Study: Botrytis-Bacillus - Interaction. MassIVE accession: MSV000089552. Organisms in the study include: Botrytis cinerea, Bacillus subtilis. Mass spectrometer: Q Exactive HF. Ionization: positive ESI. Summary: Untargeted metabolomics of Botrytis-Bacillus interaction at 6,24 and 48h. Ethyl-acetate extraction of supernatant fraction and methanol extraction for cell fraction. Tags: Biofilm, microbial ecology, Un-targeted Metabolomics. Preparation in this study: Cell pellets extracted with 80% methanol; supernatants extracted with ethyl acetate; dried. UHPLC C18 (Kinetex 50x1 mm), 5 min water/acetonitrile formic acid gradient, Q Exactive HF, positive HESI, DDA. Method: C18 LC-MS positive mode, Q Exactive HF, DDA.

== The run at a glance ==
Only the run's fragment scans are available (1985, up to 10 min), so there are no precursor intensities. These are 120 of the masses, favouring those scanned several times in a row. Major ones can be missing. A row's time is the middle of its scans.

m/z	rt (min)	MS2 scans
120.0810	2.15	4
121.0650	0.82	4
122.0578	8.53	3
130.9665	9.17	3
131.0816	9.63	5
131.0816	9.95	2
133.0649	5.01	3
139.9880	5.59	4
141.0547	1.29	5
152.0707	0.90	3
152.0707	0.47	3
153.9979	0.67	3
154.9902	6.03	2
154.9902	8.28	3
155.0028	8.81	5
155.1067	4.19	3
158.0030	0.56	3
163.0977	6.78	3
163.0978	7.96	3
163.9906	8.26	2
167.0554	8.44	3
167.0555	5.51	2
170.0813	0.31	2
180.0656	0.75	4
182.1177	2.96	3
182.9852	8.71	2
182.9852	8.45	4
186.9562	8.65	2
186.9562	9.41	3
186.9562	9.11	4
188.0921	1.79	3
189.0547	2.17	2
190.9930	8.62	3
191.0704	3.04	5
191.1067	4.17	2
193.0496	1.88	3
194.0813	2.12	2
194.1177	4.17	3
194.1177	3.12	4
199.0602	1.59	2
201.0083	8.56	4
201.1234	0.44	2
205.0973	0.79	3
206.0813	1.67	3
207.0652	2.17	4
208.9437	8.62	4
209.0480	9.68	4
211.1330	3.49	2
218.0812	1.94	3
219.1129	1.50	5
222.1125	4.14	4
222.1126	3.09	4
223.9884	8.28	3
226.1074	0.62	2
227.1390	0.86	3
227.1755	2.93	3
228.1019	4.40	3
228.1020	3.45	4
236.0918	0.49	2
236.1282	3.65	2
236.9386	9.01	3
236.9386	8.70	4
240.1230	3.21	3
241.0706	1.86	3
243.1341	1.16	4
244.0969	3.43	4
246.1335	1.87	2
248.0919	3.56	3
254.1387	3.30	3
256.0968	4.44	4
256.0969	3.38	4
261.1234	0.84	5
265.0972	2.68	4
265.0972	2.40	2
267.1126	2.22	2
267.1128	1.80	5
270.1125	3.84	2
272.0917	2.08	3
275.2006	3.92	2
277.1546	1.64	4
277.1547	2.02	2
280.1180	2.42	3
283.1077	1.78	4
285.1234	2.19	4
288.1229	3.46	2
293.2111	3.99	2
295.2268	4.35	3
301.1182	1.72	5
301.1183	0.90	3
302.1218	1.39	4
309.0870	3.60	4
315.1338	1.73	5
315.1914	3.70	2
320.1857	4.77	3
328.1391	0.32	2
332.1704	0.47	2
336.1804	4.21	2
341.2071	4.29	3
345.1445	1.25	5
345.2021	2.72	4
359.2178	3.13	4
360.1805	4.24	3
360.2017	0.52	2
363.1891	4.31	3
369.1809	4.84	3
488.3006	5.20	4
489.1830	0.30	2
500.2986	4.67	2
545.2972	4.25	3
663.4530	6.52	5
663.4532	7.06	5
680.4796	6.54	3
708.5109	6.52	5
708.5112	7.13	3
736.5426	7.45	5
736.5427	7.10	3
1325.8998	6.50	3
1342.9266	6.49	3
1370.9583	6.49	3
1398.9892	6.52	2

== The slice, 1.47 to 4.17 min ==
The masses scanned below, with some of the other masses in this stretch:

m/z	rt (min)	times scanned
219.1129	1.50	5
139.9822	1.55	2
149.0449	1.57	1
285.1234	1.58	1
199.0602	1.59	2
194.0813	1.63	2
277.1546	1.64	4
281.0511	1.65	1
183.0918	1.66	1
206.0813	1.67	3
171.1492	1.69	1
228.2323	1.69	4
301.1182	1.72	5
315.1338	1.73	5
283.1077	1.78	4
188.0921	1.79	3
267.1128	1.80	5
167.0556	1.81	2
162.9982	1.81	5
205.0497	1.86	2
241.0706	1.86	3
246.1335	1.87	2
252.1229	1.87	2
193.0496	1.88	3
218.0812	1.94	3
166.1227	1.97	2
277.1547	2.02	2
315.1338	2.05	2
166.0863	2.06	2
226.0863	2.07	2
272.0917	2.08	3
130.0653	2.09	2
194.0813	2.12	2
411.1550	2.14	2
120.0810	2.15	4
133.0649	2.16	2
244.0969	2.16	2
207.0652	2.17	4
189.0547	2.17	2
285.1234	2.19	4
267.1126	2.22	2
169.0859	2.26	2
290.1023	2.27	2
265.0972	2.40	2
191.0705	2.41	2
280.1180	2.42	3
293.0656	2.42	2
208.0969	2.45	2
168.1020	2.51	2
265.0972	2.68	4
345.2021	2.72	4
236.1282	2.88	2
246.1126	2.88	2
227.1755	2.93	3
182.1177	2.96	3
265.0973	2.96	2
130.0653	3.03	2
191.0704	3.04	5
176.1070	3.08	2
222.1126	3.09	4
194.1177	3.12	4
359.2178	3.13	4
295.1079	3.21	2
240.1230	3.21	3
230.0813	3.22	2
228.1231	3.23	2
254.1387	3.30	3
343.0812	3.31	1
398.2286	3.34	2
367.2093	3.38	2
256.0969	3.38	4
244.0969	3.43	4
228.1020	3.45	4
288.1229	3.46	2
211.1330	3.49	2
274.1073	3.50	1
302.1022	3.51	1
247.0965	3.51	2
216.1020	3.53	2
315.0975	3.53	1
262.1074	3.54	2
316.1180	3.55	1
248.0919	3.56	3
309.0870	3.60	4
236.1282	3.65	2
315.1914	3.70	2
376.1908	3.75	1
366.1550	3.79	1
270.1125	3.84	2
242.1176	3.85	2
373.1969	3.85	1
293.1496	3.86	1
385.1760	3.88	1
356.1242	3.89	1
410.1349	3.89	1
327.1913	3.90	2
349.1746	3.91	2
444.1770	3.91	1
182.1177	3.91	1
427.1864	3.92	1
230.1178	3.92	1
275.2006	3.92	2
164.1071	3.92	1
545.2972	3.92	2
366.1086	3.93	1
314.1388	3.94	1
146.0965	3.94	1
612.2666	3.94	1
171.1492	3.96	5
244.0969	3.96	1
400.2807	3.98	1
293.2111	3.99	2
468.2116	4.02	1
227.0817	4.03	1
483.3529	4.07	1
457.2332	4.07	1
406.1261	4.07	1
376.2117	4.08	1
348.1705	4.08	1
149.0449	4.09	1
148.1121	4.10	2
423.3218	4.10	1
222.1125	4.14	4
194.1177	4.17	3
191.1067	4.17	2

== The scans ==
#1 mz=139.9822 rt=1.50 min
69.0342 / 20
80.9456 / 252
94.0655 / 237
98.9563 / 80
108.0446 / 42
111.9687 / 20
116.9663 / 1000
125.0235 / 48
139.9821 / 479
Reads as inorganic or metal-containing ion. (p = 0.80)

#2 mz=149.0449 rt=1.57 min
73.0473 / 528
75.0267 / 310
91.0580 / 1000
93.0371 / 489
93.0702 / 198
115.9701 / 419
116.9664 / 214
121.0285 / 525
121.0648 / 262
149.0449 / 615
No confident formula. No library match.

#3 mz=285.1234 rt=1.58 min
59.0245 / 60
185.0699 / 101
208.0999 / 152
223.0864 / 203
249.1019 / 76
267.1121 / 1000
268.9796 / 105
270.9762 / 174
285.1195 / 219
The ion is C16H17N2O3+.

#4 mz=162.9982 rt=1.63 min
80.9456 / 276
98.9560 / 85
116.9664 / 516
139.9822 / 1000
Reads as inorganic or metal-containing ion. (p = 0.80)

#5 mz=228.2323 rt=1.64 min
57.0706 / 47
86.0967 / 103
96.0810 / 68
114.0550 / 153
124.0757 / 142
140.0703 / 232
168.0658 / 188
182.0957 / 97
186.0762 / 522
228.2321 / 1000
The ion is C14H30NO+. A better scan would help confirm this.

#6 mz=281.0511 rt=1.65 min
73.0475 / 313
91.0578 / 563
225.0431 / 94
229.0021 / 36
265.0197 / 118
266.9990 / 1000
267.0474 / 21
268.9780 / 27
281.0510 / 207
Reads as siloxane background ion. (p = 0.95)

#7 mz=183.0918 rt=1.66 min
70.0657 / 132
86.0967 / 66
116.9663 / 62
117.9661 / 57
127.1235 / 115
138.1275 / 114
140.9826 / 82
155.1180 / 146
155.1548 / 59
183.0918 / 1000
Tentative composition C12H11N2+. Possibly formed in the source.

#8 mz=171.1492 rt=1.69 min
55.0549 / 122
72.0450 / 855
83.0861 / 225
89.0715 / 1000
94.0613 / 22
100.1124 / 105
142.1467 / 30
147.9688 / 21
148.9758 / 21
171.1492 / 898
Likely formula C9H18N2O ([M+H]+, ion C9H19N2O+). (p = 0.90).
Assigned peaks: 55.0549 C4H7+ (C5H12N2O lost); 72.0450 C3H6NO+ (C6H13N lost); 83.0861 C6H11+ (C3H8N2O lost); 89.0715 C3H9N2O+ (C6H10 lost); 100.1124 C6H14N+ (C3H5NO lost); 171.1492 C9H19N2O+ (precursor)
Structure candidates for C9H18N2O [M+H]+, most likely first: 28% 3-Cyclohexyl-1,1-dimethylurea, CN(C)C(=O)NC1CCCCC1; 72% something else

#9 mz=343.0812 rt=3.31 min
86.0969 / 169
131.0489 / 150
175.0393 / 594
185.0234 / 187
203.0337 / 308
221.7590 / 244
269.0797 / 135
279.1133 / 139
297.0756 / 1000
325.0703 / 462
Formula only (level 4): ion C18H15O7+; adduct uncertain.
Assigned peaks: 131.0489 C9H7O+; 175.0393 C10H7O3+ (C8H8O4 lost); 203.0337 C11H7O4+ (C7H8O3 lost); 297.0756 C17H13O5+ (CH2O2 lost); 325.0703 C18H13O6+ (H2O lost)

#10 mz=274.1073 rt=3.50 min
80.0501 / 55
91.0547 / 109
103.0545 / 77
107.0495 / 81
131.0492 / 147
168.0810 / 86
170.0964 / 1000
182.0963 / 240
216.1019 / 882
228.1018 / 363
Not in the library, but it fragments like N-Acetyl-2-naphthylalanine (CC(=O)NC(Cc1ccc2ccccc2c1)C(=O)O) offset by +15.9949 = +O. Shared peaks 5, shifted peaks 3. Likely C15H15NO4, observed as [M+H]+. Treat the relationship as a lead only.
Assigned peaks: 170.0964 C12H12N+ (C3H4O4 lost); 216.1019 C13H14NO2+ (C2H2O2 lost); 228.1018 C14H14NO2+ (CH2O2 lost)

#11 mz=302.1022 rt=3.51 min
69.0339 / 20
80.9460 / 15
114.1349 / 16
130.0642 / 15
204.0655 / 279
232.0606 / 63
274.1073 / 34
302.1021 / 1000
Tentative composition C16H16NO5+. (p = 0.53).
Assigned peaks: 69.0339 C4H5O+; 204.0655 C11H10NO3+ (C5H6O2 lost); 232.0606 C12H10NO4+ (C4H6O lost); 274.1073 C15H16NO4+ (CO lost); 302.1021 C16H16NO5+ (precursor)

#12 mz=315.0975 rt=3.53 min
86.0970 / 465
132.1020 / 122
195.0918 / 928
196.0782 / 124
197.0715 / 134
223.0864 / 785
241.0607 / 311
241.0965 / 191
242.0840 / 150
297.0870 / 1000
Likely formula C16H14N2O5 ([M+H]+, ion C16H15N2O5+). (p = 0.98).
Assigned peaks: 195.0918 C13H11N2+ (C3H4O5 lost); 197.0715 C12H9N2O+ (C4H6O4 lost); 223.0864 C14H11N2O+ (C2H4O4 lost); 241.0607 C13H9N2O3+ (C3H6O2 lost); 297.0870 C16H13N2O4+ (H2O lost)

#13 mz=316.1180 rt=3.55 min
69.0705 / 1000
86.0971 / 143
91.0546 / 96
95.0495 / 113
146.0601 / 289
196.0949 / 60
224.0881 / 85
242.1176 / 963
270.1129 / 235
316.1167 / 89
Likely formula C17H17NO5 ([M+H]+, ion C17H18NO5+). (p = 0.82).
Assigned peaks: 69.0705 C5H9+; 86.0971 C5H12N+; 91.0546 C7H7+; 95.0495 C6H7O+; 146.0601 C9H8NO+ (C8H10O4 lost); 242.1176 C15H16NO2+ (C2H2O3 lost); 270.1129 C16H16NO3+ (CH2O2 lost); 316.1167 C17H18NO5+ (precursor)
Structure candidates for C17H17NO5 [M+H]+, most likely first: 34% O=C(O)C(Cc1ccccc1)N1C(=O)C2C3CCC(O3)C2C1=O; 6% CC1(C)C2CCC1(C(=O)Nc1ccc3c(c1)OCO3)C(=O)C2=O; 60% something else

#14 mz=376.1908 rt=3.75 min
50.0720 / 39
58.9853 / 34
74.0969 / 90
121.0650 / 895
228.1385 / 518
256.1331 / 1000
Tentative composition C24H26NO3+. (p = 0.77).
Assigned peaks: 74.0969 C4H12N+; 121.0650 C8H9O+; 228.1385 C15H18NO+ (C9H8O2 lost); 256.1331 C16H18NO2+ (C8H8O lost)

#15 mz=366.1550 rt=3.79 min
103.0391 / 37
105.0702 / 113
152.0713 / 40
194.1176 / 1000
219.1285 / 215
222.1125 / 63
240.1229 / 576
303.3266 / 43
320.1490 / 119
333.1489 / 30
The ion is C18H24NO7+. (p = 0.96). Class: Carboxylic acids and derivatives.
Assigned peaks: 105.0702 C8H9+; 152.0713 C8H10NO2+; 194.1176 C11H16NO2+ (C7H8O5 lost); 222.1125 C12H16NO3+ (C6H8O4 lost); 240.1229 C12H18NO4+ (C6H6O3 lost); 320.1490 C17H22NO5+ (CH2O2 lost)

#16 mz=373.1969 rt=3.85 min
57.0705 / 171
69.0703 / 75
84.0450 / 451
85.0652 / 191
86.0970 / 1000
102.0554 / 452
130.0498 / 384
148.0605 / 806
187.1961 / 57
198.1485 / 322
Likely formula C17H28N2O7 ([M+H]+, ion C17H29N2O7+). (p = 0.98).
Assigned peaks: 57.0705 C4H9+; 69.0703 C5H9+; 84.0450 C4H6NO+; 85.0652 C5H9O+; 86.0970 C5H12N+; 102.0554 C4H8NO2+; 130.0498 C5H8NO3+; 148.0605 C5H10NO4+; 198.1485 C11H20NO2+ (C6H9NO5 lost)

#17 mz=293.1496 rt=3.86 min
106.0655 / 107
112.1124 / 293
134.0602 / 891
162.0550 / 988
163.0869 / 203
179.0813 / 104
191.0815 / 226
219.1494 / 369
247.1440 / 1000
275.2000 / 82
Likely formula C15H20N2O4 ([M+H]+, ion C15H21N2O4+). (p = 0.90). Class: Carboxylic acids and derivatives.
Assigned peaks: 106.0655 C7H8N+ (C8H13NO4 lost); 112.1124 C7H14N+ (C8H7NO4 lost); 134.0602 C8H8NO+ (C7H13NO3 lost); 162.0550 C9H8NO2+ (C6H13NO2 lost); 163.0869 C9H11N2O+ (C6H10O3 lost); 179.0813 C9H11N2O2+ (C6H10O2 lost); 191.0815 C10H11N2O2+ (C5H10O2 lost); 219.1494 C13H19N2O+ (C2H2O3 lost); 247.1440 C14H19N2O2+ (CH2O2 lost)

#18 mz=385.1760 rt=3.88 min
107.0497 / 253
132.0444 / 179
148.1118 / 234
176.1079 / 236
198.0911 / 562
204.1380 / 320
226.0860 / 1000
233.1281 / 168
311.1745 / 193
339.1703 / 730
Likely formula C21H24N2O5 ([M+H]+, ion C21H25N2O5+). (p = 0.96).
Assigned peaks: 107.0497 C7H7O+; 132.0444 C8H6NO+; 148.1118 C10H14N+; 176.1079 C11H14NO+; 198.0911 C13H12NO+ (C8H13NO4 lost); 204.1380 C13H18NO+ (C8H7NO4 lost); 226.0860 C14H12NO2+ (C7H13NO3 lost); 233.1281 C13H17N2O2+ (C8H8O3 lost); 339.1703 C20H23N2O3+ (CH2O2 lost)

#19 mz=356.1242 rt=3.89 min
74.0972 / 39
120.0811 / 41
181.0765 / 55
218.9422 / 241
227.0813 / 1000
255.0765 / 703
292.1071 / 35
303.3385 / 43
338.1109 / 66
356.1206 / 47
Likely formula C18H17N3O5 ([M+H]+, ion C18H18N3O5+). (p = 0.98).
Assigned peaks: 120.0811 C8H10N+; 181.0765 C12H9N2+ (C6H9NO5 lost); 227.0813 C13H11N2O2+ (C5H7NO3 lost); 255.0765 C14H11N2O3+ (C4H7NO2 lost); 356.1206 C18H18N3O5+ (precursor)
Structure candidates for C18H17N3O5 [M+H]+, most likely first: 21% CC(=O)c1nc(C(=O)NC(C(=O)O)C(C)O)cc2c1[nH]c1ccccc12 (in silico); 79% something else

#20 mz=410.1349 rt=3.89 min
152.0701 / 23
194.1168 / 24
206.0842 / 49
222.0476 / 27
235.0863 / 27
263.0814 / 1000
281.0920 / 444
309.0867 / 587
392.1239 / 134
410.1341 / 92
Likely formula C21H19N3O6 ([M+H]+, ion C21H20N3O6+). (p = 0.95).
Assigned peaks: 263.0814 C16H11N2O2+ (C5H9NO4 lost); 281.0920 C16H13N2O3+ (C5H7NO3 lost); 309.0867 C17H13N2O4+ (C4H7NO2 lost); 392.1239 C21H18N3O5+ (H2O lost); 410.1341 C21H20N3O6+ (precursor)
Structure candidates for C21H19N3O6 [M+H]+, most likely first: 16% CC(O)C(NC(=O)c1cc2c([nH]c3ccccc32)c(-c2ccc(CO)o2)n1)C(=O)O (in silico); 84% something else

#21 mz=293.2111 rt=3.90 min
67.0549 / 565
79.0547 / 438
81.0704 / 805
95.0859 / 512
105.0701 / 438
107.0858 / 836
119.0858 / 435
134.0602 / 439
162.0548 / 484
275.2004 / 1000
The ion is C18H29O3+. (p = 1.00). Class: Fatty Acyls.
Assigned peaks: 67.0549 C5H7+; 79.0547 C6H7+; 81.0704 C6H9+; 95.0859 C7H11+ (C11H18O3 lost); 105.0701 C8H9+ (C10H20O3 lost); 107.0858 C8H11+ (C10H18O3 lost); 119.0858 C9H11+ (C9H18O3 lost); 275.2004 C18H27O2+ (H2O lost)

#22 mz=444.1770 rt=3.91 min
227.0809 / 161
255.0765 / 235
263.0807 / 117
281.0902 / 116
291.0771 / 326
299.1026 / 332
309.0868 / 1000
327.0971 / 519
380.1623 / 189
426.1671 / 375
Likely formula C22H25N3O7 ([M+H]+, ion C22H26N3O7+). (p = 0.98).
Assigned peaks: 255.0765 C14H11N2O3+ (C8H15NO4 lost); 281.0902 C13H15NO6+•; 299.1026 C16H15N2O4+ (C6H11NO3 lost); 309.0868 C17H13N2O4+ (C5H13NO3 lost); 380.1623 C21H22N3O4+ (CH2O2 + H2O lost); 426.1671 C22H24N3O6+ (H2O lost)

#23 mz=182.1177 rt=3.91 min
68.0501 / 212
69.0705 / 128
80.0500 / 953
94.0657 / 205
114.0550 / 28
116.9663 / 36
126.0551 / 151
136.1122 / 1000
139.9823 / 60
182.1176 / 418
The ion is C10H16NO2+. Possibly formed in the source. (p = 1.00).
Assigned peaks: 68.0501 C4H6N+ (C6H10O2 lost); 69.0705 C5H9+ (C5H7NO2 lost); 80.0500 C5H6N+ (C5H10O2 lost); 94.0657 C6H8N+ (C4H8O2 lost); 126.0551 C6H8NO2+ (C4H8 lost); 136.1122 C9H14N+ (CH2O2 lost); 182.1176 C10H16NO2+ (precursor)

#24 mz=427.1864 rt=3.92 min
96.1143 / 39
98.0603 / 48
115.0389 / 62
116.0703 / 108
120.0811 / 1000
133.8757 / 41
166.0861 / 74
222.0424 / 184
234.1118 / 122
Likely formula C23H26N2O6 ([M+H]+, ion C23H27N2O6+). (p = 0.94).
Assigned peaks: 98.0603 C5H8NO+; 115.0389 C5H7O3+; 116.0703 C5H10NO2+; 120.0811 C8H10N+; 166.0861 C9H12NO2+

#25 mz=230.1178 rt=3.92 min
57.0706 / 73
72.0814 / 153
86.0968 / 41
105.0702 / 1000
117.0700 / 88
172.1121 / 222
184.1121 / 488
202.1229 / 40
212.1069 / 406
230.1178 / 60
Likely formula C14H15NO2 ([M+H]+, ion C14H16NO2+). (p = 0.98).
Assigned peaks: 57.0706 C4H9+ (C10H7NO2 lost); 72.0814 C4H10N+ (C10H6O2 lost); 105.0702 C8H9+ (C6H7NO2 lost); 117.0700 C9H9+ (C5H7NO2 lost); 172.1121 C12H14N+ (C2H2O2 lost); 184.1121 C13H14N+ (CH2O2 lost); 212.1069 C14H14NO+ (H2O lost); 230.1178 C14H16NO2+ (precursor)

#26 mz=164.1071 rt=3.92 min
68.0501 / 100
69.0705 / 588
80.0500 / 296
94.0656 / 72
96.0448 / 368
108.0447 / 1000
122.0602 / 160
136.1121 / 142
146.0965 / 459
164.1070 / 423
The ion is C10H14NO+. Possibly formed in the source. (p = 1.00).
Assigned peaks: 68.0501 C4H6N+ (C6H8O lost); 69.0705 C5H9+ (C5H5NO lost); 80.0500 C5H6N+ (C5H8O lost); 94.0656 C6H8N+ (C4H6O lost); 96.0448 C5H6NO+ (C5H8 lost); 108.0447 C6H6NO+ (C4H8 lost); 122.0602 C7H8NO+ (C3H6 lost); 136.1121 C9H14N+ (CO lost); 146.0965 C10H12N+ (H2O lost); 164.1070 C10H14NO+ (precursor)

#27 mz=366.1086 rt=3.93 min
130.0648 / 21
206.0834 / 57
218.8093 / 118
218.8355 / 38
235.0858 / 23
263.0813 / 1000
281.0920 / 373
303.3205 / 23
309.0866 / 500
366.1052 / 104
Likely formula C19H15N3O5 ([M+H]+, ion C19H16N3O5+). (p = 0.98).
Assigned peaks: 263.0813 C16H11N2O2+ (C3H5NO3 lost); 281.0920 C16H13N2O3+ (C3H3NO2 lost); 309.0866 C17H13N2O4+ (C2H3NO lost); 366.1052 C19H16N3O5+ (precursor)
Structure candidates for C19H15N3O5 [M+H]+, most likely first: 18% O=C(O)CNC(=O)c1cc2c([nH]c3ccccc32)c(-c2ccc(CO)o2)n1 (in silico); 82% something else

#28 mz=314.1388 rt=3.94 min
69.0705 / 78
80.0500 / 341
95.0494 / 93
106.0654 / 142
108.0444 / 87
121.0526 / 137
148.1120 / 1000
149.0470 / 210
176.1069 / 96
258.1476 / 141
Likely formula C18H19NO4 ([M+H]+, ion C18H20NO4+). (p = 0.94).
Assigned peaks: 69.0705 C5H9+; 80.0500 C5H6N+; 95.0494 C6H7O+; 106.0654 C7H8N+; 108.0444 C6H6NO+; 121.0526 C7H7NO+•; 148.1120 C10H14N+ (C8H6O4 lost); 149.0470 C8H7NO2+•; 176.1069 C11H14NO+ (C7H6O3 lost)

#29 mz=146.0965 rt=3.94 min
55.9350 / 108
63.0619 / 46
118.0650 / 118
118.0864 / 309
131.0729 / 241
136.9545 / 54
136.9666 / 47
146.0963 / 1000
The ion is C10H12N+. Possibly formed in the source.

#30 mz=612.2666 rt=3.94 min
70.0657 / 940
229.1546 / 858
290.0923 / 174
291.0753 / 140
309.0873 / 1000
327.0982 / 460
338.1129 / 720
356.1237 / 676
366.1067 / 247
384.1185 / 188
Likely formula C30H37N5O9 ([M+H]+, ion C30H38N5O9+). (p = 0.88).
Assigned peaks: 70.0657 C4H8N+; 229.1546 C11H21N2O3+; 290.0923 C17H12N3O2+; 291.0753 C15H9N5O2+•; 309.0873 C17H13N2O4+; 327.0982 C17H15N2O5+; 356.1237 C18H18N3O5+; 366.1067 C16H18N2O8+•; 384.1185 C19H18N3O6+

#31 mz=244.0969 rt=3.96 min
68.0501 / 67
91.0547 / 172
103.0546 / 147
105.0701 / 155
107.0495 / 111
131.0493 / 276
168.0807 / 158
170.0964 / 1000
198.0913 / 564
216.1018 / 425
[M+H]+ of C14H13NO3, probably 2-(2-formylpyrrol-1-yl)-3-phenylpropanoic acid, O=Cc1cccn1C(Cc1ccccc1)C(=O)O. (p = 0.71).
Assigned peaks: 68.0501 C4H6N+ (C10H8O3 lost); 91.0547 C7H7+ benzyl/tropylium; 103.0546 C8H7+ (C6H7NO3 lost); 105.0701 C8H9+ (C6H5NO3 lost); 107.0495 C7H7O+ (C7H7NO2 lost); 131.0493 C9H7O+ (C5H7NO2 lost); 168.0807 C12H10N+ (C2H4O3 lost); 170.0964 C12H12N+ (C2H2O3 lost); 198.0913 C13H12NO+ (CH2O2 lost); 216.1018 C13H14NO2+ (CO lost)
Structure candidates for C14H13NO3 [M+H]+, most likely first: 71% 2-(2-formylpyrrol-1-yl)-3-phenylpropanoic acid, O=Cc1cccn1C(Cc1ccccc1)C(=O)O; 4% O=C(O)C1=CCC2C(Cc3ccccc3)C(=O)N12; 25% something else

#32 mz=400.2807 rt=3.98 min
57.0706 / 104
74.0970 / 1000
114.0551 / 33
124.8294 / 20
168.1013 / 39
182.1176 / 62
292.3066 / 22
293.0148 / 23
Ranked ion formulas (unconfirmed): C20H38N3O5+ 0.58. The first would be C20H37N3O5 as [M+H]+. Assuming C20H38N3O5+: assigned product ions: 182.1176 C10H16NO2+, 74.0970 C4H12N+, 57.0706 C4H9+. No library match.

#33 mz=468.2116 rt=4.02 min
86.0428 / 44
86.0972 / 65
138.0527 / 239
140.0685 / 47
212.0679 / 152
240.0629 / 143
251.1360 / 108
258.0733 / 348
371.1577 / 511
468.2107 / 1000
Likely formula C23H31N3O6 ([M+Na]+, ion C23H31N3NaO6+). This ion alone may not settle the call. (p = 0.78).
Assigned peaks: 86.0972 C5H12N+; 138.0527 C5H9NNaO2+; 140.0685 C5H11NNaO2+; 371.1577 C18H24N2NaO5+ (C5H7NO lost); 468.2107 C23H31N3NaO6+ (precursor)

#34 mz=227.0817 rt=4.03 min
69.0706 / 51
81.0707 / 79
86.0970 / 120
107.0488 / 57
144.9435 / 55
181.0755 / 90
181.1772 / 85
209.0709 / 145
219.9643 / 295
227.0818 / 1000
Tentative composition C13H11N2O2+.

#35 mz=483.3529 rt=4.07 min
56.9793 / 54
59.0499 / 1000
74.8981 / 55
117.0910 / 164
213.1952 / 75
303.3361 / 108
[M+H]+ of C24H50O9, probably PPG (8), CC(O)COC(C)COC(C)COC(C)COC(C)COC(C)COC(C)COC(C)CO. (p = 0.77).
Assigned peaks: 59.0499 C3H7O+; 117.0910 C6H13O2+
Structure candidates for C24H50O9 [M+H]+, most likely first: 77% PPG (8), CC(O)COC(C)COC(C)COC(C)COC(C)COC(C)COC(C)COC(C)CO; 16% CC(O)COC(C)COC(C)COC(C)COCC(C)OCC(C)OCC(C)OCC(C)O; 7% something else

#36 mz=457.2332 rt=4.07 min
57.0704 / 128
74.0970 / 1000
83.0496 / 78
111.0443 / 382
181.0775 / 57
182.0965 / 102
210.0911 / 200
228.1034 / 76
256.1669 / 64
Fragments with one fitting formula: 111.0443 C6H7O2+, 83.0496 C5H7O+, 74.0970 C4H12N+, 57.0704 C4H9+. No confident formula. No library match.

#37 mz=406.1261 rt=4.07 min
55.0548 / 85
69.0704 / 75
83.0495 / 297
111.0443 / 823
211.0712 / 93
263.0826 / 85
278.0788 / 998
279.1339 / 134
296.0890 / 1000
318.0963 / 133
Tentative composition C21H21NNaO6+. (p = 0.51).
Assigned peaks: 55.0548 C4H7+; 69.0704 C5H9+; 83.0495 C5H7O+; 111.0443 C6H7O2+; 278.0788 C15H13NNaO3+ (C6H8O3 lost); 296.0890 C15H15NNaO4+ (C6H6O2 lost); 318.0963 C14H17NNaO6+ (C7H4 lost)

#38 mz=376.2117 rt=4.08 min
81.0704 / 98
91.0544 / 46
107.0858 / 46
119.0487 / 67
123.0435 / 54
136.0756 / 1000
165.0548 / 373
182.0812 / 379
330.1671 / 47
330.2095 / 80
Likely formula C21H29NO5 ([M+H]+, ion C21H30NO5+). (p = 0.81).
Assigned peaks: 81.0704 C6H9+; 91.0544 C7H7+; 107.0858 C8H11+; 119.0487 C8H7O+; 123.0435 C7H7O2+; 136.0756 C8H10NO+; 165.0548 C9H9O3+; 182.0812 C9H12NO3+ (C12H18O2 lost)

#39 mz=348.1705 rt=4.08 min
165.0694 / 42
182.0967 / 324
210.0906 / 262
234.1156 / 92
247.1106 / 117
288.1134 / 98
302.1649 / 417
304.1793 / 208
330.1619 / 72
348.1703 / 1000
Likely formula C21H21N3O2 ([M+H]+, ion C21H22N3O2+). (p = 0.87).
Assigned peaks: 165.0694 C13H9+ (C8H13N3O2 lost); 182.0967 C13H12N+ (C8H10N2O2 lost); 234.1156 C16H14N2+•; 247.1106 C16H13N3+•; 288.1134 C18H14N3O+ (C3H8O lost); 302.1649 C20H20N3+ (CH2O2 lost); 348.1703 C21H22N3O2+ (precursor)
Structure candidates for C21H21N3O2 [M+H]+, most likely first: 16% CC(C)C(Nc1cnc(-c2ccccc2)c(-c2ccccc2)n1)C(=O)O (in silico); 84% something else

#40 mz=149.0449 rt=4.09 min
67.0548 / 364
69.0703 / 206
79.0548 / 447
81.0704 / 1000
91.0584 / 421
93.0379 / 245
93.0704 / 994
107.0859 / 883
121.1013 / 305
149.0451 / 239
Fragments with one fitting formula: 79.0548 C6H7+. No confident formula. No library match.

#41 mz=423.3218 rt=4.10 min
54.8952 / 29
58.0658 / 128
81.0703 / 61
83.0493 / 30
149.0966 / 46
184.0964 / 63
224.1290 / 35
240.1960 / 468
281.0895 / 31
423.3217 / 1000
Likely formula C24H42N2O4 ([M+H]+, ion C24H43N2O4+). (p = 0.88).
Assigned peaks: 58.0658 C3H8N+; 81.0703 C6H9+; 83.0493 C5H7O+; 149.0966 C10H13O+; 184.0964 C9H14NO3+; 224.1290 C12H18NO3+ (C12H25NO lost); 240.1960 C14H26NO2+ (C10H17NO2 lost); 423.3217 C24H43N2O4+ (precursor)
Structure candidates for C24H42N2O4 [M+H]+, most likely first: 15% CC1(C)CC2(CC(C)(C)N1)OC1(CCCCCCCCCCC1)N(CC(=O)O)C2=O (in silico); 85% something else

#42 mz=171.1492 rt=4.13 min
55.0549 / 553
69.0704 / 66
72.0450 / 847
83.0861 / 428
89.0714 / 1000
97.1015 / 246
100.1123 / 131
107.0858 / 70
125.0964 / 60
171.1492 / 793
Likely formula C9H18N2O ([M+H]+, ion C9H19N2O+). (p = 0.90).
Assigned peaks: 55.0549 C4H7+ (C5H12N2O lost); 69.0704 C5H9+ (C4H10N2O lost); 72.0450 C3H6NO+ (C6H13N lost); 83.0861 C6H11+ (C3H8N2O lost); 89.0714 C3H9N2O+ (C6H10 lost); 97.1015 C7H13+ (C2H6N2O lost); 100.1123 C6H14N+ (C3H5NO lost); 107.0858 C8H11+; 125.0964 C8H13O+ (CH6N2 lost); 171.1492 C9H19N2O+ (precursor)
Structure candidates for C9H18N2O [M+H]+, most likely first: 48% 3-Cyclohexyl-1,1-dimethylurea, CN(C)C(=O)NC1CCCCC1; 52% something else

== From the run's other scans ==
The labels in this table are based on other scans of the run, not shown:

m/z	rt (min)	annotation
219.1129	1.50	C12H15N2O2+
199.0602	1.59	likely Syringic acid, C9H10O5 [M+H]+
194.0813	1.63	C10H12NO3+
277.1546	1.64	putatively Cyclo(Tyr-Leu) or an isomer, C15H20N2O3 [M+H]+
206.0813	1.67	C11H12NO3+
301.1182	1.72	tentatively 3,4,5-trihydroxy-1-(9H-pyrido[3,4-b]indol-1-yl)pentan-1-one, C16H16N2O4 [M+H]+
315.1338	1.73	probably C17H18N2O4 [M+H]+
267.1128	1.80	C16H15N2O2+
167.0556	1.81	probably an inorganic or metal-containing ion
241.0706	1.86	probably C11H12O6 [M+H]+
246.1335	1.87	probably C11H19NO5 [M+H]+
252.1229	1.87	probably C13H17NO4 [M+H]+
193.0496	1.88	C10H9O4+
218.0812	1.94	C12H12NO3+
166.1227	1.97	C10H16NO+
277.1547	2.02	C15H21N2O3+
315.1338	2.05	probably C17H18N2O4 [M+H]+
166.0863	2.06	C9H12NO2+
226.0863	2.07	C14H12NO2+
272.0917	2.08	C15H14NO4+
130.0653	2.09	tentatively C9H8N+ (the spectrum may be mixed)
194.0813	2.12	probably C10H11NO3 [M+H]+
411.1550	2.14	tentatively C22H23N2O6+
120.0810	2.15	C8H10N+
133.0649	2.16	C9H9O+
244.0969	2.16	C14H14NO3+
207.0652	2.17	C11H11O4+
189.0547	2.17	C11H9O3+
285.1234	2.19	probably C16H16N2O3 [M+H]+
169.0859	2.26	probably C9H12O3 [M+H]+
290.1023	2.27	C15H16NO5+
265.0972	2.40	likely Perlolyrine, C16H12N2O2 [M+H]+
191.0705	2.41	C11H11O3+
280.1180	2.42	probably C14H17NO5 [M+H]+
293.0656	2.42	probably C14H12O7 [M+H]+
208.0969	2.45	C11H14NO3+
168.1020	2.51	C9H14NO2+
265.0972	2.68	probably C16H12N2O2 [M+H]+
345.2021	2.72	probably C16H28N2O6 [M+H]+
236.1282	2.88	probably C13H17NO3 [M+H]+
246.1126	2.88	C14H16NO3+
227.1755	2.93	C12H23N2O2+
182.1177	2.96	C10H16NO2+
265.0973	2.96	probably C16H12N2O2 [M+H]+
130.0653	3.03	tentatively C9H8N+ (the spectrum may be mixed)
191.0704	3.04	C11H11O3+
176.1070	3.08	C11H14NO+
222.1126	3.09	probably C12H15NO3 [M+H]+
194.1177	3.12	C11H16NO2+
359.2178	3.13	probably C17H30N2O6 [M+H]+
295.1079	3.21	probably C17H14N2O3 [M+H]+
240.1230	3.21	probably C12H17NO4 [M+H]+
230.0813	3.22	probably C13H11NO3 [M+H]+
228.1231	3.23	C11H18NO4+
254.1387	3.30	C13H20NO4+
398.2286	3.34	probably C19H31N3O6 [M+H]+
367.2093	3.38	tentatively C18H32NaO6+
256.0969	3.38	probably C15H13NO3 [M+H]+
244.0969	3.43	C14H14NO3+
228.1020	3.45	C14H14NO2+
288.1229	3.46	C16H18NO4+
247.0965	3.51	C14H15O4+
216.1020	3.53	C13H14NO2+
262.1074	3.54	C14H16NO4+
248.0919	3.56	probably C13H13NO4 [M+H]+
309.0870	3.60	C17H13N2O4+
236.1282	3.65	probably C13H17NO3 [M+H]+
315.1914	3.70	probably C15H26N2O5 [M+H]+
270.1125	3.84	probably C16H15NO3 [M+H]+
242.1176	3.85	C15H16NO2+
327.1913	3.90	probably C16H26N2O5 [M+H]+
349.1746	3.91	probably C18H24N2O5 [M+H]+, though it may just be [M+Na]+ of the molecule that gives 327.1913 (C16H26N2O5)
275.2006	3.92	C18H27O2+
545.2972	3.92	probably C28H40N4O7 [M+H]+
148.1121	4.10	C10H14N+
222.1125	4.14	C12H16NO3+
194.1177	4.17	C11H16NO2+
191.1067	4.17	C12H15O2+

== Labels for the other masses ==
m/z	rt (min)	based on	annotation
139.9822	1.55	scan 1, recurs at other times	probably an inorganic or metal-containing ion (perhaps background, or a peak's tail)
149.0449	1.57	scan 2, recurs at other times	unknown (perhaps background, or a peak's tail)
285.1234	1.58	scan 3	probably C16H17N2O3+
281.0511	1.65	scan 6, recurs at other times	probably a siloxane background ion (perhaps background, or a peak's tail)
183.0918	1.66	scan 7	tentatively C12H11N2+
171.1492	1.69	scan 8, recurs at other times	probably C9H18N2O [M+H]+ (perhaps background, or a peak's tail)
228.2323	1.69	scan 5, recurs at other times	probably C14H30NO+ (perhaps background, or a peak's tail)
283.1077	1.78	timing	probably [M+H-H2O]+ of the molecule that gives 301.1182 (C16H16N2O4)
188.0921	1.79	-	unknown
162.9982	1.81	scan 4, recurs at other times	probably an inorganic or metal-containing ion (perhaps background, or a peak's tail)
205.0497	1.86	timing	probably [M+H-2H2O]+ of the molecule that gives 241.0706 (C11H12O6)
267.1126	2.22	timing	probably [M+H-H2O]+ of the molecule that gives 285.1234 (C16H16N2O3)
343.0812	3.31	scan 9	C18H15O7+
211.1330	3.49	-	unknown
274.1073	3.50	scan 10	probably C15H15NO4 [M+H]+
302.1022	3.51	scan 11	tentatively C16H16NO5+
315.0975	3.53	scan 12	probably C16H14N2O5 [M+H]+
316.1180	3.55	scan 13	probably C17H17NO5 [M+H]+
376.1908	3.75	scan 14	tentatively C24H26NO3+
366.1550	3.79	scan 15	C18H24NO7+
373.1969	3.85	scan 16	probably C17H28N2O7 [M+H]+
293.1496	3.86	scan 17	probably C15H20N2O4 [M+H]+
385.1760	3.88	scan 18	probably C21H24N2O5 [M+H]+
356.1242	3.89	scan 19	probably C18H17N3O5 [M+H]+
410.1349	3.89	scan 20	probably C21H19N3O6 [M+H]+
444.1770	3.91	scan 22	probably C22H25N3O7 [M+H]+
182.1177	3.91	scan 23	C10H16NO2+
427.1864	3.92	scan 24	probably C23H26N2O6 [M+H]+
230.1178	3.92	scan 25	probably C14H15NO2 [M+H]+
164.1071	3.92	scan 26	C10H14NO+
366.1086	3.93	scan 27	probably C19H15N3O5 [M+H]+
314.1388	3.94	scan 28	probably C18H19NO4 [M+H]+
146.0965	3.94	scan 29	probably C10H12N+
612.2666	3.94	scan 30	probably C30H37N5O9 [M+H]+
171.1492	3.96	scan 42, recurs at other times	probably C9H18N2O [M+H]+ (perhaps background, or a peak's tail)
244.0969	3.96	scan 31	likely 2-(2-formylpyrrol-1-yl)-3-phenylpropanoic acid, C14H13NO3 [M+H]+
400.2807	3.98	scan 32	unknown
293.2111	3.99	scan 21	C18H29O3+
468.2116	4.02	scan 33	probably C23H31N3O6 [M+Na]+
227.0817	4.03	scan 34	tentatively C13H11N2O2+
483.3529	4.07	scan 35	likely PPG (8), C24H50O9 [M+H]+, usually a lab contaminant
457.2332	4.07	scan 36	unknown
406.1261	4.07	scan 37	tentatively C21H21NNaO6+
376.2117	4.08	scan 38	probably C21H29NO5 [M+H]+
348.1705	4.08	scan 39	probably C21H21N3O2 [M+H]+
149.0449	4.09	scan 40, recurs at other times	unknown (perhaps background, or a peak's tail)
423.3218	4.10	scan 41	probably C24H42N2O4 [M+H]+

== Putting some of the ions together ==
- At 1.72 min, 2 masses probably come from one molecule, tentatively 3,4,5-trihydroxy-1-(9H-pyrido[3,4-b]indol-1-yl)pentan-1-one (C16H16N2O4): 301.1182 [M+H]+ and 283.1077 [M+H-H2O]+.
- At 1.86 min, 2 masses probably come from one molecule, C11H12O6: 241.0706 [M+H]+ and 205.0497 [M+H-2H2O]+.
- At 2.19 min, 2 masses probably come from one molecule, C16H16N2O3: 285.1234 [M+H]+ and 267.1126 [M+H-H2O]+.